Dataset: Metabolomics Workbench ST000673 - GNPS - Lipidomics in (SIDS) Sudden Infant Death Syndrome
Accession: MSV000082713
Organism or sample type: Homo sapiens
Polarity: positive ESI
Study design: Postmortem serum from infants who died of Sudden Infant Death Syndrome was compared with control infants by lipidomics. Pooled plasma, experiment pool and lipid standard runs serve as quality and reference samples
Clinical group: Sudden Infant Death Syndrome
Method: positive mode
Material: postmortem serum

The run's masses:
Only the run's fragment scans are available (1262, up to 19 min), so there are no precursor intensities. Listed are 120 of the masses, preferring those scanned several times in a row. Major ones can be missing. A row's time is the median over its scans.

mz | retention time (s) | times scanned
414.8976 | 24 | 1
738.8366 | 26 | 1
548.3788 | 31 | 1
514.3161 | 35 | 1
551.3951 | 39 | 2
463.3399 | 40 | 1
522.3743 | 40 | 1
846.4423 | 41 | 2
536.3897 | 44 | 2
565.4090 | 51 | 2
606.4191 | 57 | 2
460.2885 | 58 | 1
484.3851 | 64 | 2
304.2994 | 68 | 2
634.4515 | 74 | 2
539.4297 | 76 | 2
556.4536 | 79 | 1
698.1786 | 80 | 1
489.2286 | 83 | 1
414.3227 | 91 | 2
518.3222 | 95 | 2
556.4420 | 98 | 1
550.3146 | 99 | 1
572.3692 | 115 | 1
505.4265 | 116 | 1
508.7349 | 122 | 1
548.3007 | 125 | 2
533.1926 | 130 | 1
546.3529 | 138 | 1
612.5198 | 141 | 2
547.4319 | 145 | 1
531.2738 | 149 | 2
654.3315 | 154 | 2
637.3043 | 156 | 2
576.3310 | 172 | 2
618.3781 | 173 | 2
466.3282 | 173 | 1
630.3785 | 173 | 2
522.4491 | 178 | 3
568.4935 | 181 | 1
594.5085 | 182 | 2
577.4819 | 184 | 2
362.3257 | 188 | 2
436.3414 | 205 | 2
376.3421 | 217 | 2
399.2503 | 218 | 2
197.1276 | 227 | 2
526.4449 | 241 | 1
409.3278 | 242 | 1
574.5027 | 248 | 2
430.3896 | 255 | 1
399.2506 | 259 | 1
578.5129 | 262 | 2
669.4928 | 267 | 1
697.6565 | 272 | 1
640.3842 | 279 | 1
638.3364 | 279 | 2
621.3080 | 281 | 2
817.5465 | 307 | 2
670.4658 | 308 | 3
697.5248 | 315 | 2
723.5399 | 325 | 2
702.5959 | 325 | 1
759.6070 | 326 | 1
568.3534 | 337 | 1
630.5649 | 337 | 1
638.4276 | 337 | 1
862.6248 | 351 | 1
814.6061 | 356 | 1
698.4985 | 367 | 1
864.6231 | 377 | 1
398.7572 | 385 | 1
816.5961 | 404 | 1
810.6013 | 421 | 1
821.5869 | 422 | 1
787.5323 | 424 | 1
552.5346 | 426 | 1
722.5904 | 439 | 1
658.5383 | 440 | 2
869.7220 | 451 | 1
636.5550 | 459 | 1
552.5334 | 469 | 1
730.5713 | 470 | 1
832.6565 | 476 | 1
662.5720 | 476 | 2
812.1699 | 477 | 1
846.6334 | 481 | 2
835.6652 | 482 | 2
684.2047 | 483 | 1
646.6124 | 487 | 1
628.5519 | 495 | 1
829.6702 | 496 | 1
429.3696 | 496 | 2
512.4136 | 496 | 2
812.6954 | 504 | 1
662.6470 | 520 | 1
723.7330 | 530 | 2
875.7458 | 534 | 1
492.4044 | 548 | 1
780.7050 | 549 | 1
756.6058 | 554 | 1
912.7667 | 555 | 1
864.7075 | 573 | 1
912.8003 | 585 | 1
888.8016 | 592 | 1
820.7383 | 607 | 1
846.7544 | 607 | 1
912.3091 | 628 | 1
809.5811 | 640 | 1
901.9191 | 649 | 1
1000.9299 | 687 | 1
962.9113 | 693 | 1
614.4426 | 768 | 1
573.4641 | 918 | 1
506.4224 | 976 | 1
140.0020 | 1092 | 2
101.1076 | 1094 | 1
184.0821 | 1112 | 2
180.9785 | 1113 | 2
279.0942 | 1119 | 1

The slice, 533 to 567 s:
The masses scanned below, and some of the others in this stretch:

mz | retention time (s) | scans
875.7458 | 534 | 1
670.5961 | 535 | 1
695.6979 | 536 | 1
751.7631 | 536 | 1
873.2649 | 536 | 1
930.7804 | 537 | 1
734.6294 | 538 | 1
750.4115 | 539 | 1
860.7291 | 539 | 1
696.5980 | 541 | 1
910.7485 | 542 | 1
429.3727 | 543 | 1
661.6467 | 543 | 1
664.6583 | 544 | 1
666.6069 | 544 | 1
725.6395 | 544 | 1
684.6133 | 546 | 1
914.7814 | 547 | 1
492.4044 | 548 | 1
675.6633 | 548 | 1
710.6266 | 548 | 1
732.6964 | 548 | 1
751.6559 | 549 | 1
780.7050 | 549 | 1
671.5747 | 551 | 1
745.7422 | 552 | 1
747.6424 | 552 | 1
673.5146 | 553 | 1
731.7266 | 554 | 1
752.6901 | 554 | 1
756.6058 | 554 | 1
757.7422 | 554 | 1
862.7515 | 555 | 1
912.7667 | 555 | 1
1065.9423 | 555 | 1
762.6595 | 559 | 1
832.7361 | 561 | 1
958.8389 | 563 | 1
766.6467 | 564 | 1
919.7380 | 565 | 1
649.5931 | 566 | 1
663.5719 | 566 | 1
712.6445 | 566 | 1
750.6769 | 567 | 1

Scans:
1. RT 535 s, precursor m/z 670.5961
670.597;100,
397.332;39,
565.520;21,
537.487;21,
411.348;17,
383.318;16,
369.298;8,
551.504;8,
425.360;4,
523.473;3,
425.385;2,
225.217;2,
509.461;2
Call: triacylglycerol; TG 37:0; C40H76O6; [M+NH4]+.
Peak formulas, by exact mass: 369.298: C22H41O4+ | 383.318: C23H43O4+ | 397.332: C24H45O4+ | 411.348: C25H47O4+ | 425.360: C26H49O4+ | 509.461: C32H61O4+ | 523.473: C33H63O4+ | 537.487: C34H65O4+ | 551.504: C35H67O4+ | 565.520: C36H69O4+ | 670.597: C40H80NO6+ precursor

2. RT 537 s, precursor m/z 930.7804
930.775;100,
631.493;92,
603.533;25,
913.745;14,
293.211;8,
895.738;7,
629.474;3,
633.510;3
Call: Tentative composition C57H104NO8+.
Peak formulas, by exact mass: 293.211: C18H29O3+ | 603.533: C39H71O4+ | 631.493: C39H67O6+ | 895.738: C57H99O7+ | 913.745: C57H101O8+ | 930.775: C57H104NO8+ precursor

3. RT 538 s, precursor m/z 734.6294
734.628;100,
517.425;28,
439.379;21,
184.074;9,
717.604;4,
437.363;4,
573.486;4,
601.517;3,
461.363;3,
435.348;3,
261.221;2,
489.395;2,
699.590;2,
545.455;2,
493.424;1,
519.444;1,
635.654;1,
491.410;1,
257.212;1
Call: Lipid: TG 42:3 (C45H80O6, [M+NH4]+). Only the total of carbons and double bonds is known.
Peak formulas, by exact mass: 261.221: C18H29O+ | 435.348: C27H47O4+ | 437.363: C27H49O4+ | 439.379: C27H51O4+ | 461.363: C29H49O4+ | 489.395: C31H53O4+ | 493.424: C31H57O4+ | 517.425: C33H57O4+ | 519.444: C33H59O4+ | 545.455: C35H61O4+ | 573.486: C37H65O4+ | 601.517: C39H69O4+ | 699.590: C45H79O5+ | 717.604: C45H81O6+ | 734.628: C45H84NO6+ precursor

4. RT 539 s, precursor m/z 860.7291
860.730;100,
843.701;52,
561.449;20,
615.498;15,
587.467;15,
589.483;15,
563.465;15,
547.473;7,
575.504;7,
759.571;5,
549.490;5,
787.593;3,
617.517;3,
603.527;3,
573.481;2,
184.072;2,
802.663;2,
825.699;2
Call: Tentative composition C53H98NO7+.
Peak formulas, by exact mass: 547.473: C35H63O4+ | 549.490: C35H65O4+ | 561.449: C35H61O5+ | 563.465: C35H63O5+ | 575.504: C37H67O4+ | 587.467: C37H63O5+ | 589.483: C37H65O5+ | 615.498: C39H67O5+ | 617.517: C39H69O5+ | 843.701: C53H95O7+ | 860.730: C53H98NO7+ precursor

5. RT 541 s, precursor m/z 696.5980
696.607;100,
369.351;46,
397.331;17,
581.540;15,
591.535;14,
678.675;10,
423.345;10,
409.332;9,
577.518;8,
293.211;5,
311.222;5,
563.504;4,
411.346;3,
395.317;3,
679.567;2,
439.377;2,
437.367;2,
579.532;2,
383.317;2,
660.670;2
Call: Ranked ion formulas (unconfirmed): C45H78NO4+ 0.11. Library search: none.

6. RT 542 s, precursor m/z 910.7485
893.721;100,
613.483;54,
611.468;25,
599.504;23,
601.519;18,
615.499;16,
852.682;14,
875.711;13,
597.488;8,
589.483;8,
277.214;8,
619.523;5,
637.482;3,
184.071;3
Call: C57H100NO7+; most likely C57H96O7 as [M+NH4]+. No structure assigned. Estimated probability 0.92. Class: Glycerolipids.
Peak formulas, by exact mass: 277.214: C18H29O2+ | 589.483: C37H65O5+ | 597.488: C39H65O4+ | 599.504: C39H67O4+ | 601.519: C39H69O4+ | 611.468: C39H63O5+ | 613.483: C39H65O5+ | 615.499: C39H67O5+ | 875.711: C57H95O6+ | 893.721: C57H97O7+

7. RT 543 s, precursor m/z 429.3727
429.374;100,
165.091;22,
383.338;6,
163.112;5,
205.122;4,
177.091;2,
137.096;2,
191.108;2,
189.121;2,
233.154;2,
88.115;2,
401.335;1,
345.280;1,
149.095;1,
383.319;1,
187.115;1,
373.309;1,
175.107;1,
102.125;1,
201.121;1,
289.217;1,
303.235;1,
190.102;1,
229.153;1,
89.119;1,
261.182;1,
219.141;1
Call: Ranked ion formulas (unconfirmed): C29H49O2+ 0.44. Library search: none.

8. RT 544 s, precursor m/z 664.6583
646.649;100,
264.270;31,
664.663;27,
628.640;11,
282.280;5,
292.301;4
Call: ceramide; Cer 18:1;O2/25:0; C43H85NO3; [M+H]+.
Peak formulas, by exact mass: 264.270: C18H34N+ | 282.280: C18H36NO+ | 628.640: C43H82NO+ | 646.649: C43H84NO2+ | 664.663: C43H86NO3+ precursor

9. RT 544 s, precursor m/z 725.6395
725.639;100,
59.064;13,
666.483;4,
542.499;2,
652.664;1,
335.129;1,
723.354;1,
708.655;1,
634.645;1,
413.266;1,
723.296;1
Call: Ion formula C43H85N2O6+; adduct and structure open. This ion alone may not settle the call.

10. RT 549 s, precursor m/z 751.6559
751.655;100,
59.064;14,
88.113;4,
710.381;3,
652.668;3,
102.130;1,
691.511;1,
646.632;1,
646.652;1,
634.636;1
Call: Tentative composition C45H87N2O6+. This ion alone may not settle the call.

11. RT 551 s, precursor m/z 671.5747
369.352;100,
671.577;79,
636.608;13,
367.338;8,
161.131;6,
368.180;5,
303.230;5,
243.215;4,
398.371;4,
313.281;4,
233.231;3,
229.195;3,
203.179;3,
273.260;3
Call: Probably CE 20:5, C47H74O2, as [M+H]+. Estimated probability 0.72.
Peak formulas, by exact mass: 303.230: C20H31O2+ | 367.338: C27H43+ | 369.352: C27H45+ | 671.577: C47H75O2+ precursor

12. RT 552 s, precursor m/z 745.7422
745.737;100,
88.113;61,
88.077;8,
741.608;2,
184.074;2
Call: Fragments with one fitting formula: 88.113 C5H14N+, 88.077 C4H10NO+. No confident formula. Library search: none.

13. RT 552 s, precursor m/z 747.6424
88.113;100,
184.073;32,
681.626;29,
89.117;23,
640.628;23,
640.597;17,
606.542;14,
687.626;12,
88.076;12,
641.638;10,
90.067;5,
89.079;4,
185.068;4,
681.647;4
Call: Mass differences fit C2H4O2 to 687.626. Fragments with one fitting formula: 88.113 C5H14N+, 88.076 C4H10NO+. No confident formula. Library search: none.

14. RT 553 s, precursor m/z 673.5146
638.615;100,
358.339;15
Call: Reads as inorganic or metal-containing ion. Estimated probability 0.80.

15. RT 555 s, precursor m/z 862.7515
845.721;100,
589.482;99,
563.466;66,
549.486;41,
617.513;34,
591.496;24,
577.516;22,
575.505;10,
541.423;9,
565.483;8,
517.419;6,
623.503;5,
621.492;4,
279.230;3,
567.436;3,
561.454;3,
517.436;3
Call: C53H100NO7+; most likely C53H96O7 as [M+NH4]+. No structure assigned. Estimated probability 0.98.
Peak formulas, by exact mass: 549.486: C35H65O4+ | 563.466: C35H63O5+ | 565.483: C35H65O5+ | 575.505: C37H67O4+ | 577.516: C37H69O4+ | 589.482: C37H65O5+ | 591.496: C37H67O5+ | 617.513: C39H69O5+ | 845.721: C53H97O7+

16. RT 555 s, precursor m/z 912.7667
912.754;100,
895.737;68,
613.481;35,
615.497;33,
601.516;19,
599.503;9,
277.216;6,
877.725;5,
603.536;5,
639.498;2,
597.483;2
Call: Tentative composition C57H102NO7+.
Peak formulas, by exact mass: 277.216: C18H29O2+ | 599.503: C39H67O4+ | 601.516: C39H69O4+ | 603.536: C39H71O4+ | 613.481: C39H65O5+ | 615.497: C39H67O5+ | 877.725: C57H97O6+ | 895.737: C57H99O7+

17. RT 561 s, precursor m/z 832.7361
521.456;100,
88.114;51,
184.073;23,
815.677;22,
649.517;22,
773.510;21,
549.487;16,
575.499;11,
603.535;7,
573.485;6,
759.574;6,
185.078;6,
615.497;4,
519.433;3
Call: Ion formula C52H98NO6+; adduct and structure open. This scan alone may not settle the call. Estimated probability 0.95.
Peak formulas, by exact mass: 521.456: C33H61O4+ | 549.487: C35H65O4+ | 573.485: C37H65O4+ | 603.535: C39H71O4+

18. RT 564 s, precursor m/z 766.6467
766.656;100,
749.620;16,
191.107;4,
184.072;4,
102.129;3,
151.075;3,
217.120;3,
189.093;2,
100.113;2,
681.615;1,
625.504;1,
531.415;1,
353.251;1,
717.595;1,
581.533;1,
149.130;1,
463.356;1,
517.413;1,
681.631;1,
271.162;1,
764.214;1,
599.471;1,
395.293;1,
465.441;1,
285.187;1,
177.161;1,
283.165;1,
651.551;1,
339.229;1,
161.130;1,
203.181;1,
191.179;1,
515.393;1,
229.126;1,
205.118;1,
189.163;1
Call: Mass differences fit NH3 to 749.620. Fragments with one fitting formula: 102.129 C6H16N+, 100.113 C6H14N+. No confident formula. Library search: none.

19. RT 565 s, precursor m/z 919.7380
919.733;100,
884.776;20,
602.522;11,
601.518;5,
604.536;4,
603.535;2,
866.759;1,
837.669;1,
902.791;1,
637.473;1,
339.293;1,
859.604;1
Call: Ion formula C57H100NaO7+; adduct and structure open. This ion alone may not settle the call. Estimated probability 0.97.

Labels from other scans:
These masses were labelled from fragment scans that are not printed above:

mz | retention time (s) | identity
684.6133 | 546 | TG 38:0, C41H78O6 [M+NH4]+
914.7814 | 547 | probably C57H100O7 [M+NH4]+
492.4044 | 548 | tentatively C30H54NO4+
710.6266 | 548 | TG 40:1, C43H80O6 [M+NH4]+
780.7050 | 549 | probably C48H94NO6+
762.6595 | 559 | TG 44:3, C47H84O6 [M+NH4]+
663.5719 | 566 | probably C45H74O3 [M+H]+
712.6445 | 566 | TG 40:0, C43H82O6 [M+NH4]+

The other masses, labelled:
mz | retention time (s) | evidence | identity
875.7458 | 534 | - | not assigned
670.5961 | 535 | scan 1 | TG 37:0, C40H76O6 [M+NH4]+
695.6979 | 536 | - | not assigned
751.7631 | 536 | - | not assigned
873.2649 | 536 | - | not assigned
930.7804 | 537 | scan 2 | tentatively C57H104NO8+
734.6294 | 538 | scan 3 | TG 42:3, C45H80O6 [M+NH4]+
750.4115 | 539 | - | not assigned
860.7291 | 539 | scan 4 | tentatively C53H98NO7+
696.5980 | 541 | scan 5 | not assigned
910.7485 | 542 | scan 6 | probably C57H96O7 [M+NH4]+
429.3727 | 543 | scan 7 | not assigned
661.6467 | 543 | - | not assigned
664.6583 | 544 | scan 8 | Cer 18:1;O2/25:0, C43H85NO3 [M+H]+
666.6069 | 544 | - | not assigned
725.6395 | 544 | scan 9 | probably C43H85N2O6+
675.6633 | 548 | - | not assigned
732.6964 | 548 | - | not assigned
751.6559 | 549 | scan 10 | tentatively C45H87N2O6+
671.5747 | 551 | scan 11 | likely CE 20:5, C47H74O2 [M+H]+
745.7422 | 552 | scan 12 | not assigned
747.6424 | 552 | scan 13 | not assigned
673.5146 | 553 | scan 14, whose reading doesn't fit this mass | not assigned
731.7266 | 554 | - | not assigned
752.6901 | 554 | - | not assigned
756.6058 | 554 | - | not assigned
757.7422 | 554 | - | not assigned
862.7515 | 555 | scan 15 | probably C53H96O7 [M+NH4]+
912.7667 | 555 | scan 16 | tentatively C57H102NO7+
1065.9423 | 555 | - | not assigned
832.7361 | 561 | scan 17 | probably C52H98NO6+
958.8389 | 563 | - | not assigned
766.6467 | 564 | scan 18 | not assigned
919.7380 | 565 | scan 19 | probably C57H100NaO7+
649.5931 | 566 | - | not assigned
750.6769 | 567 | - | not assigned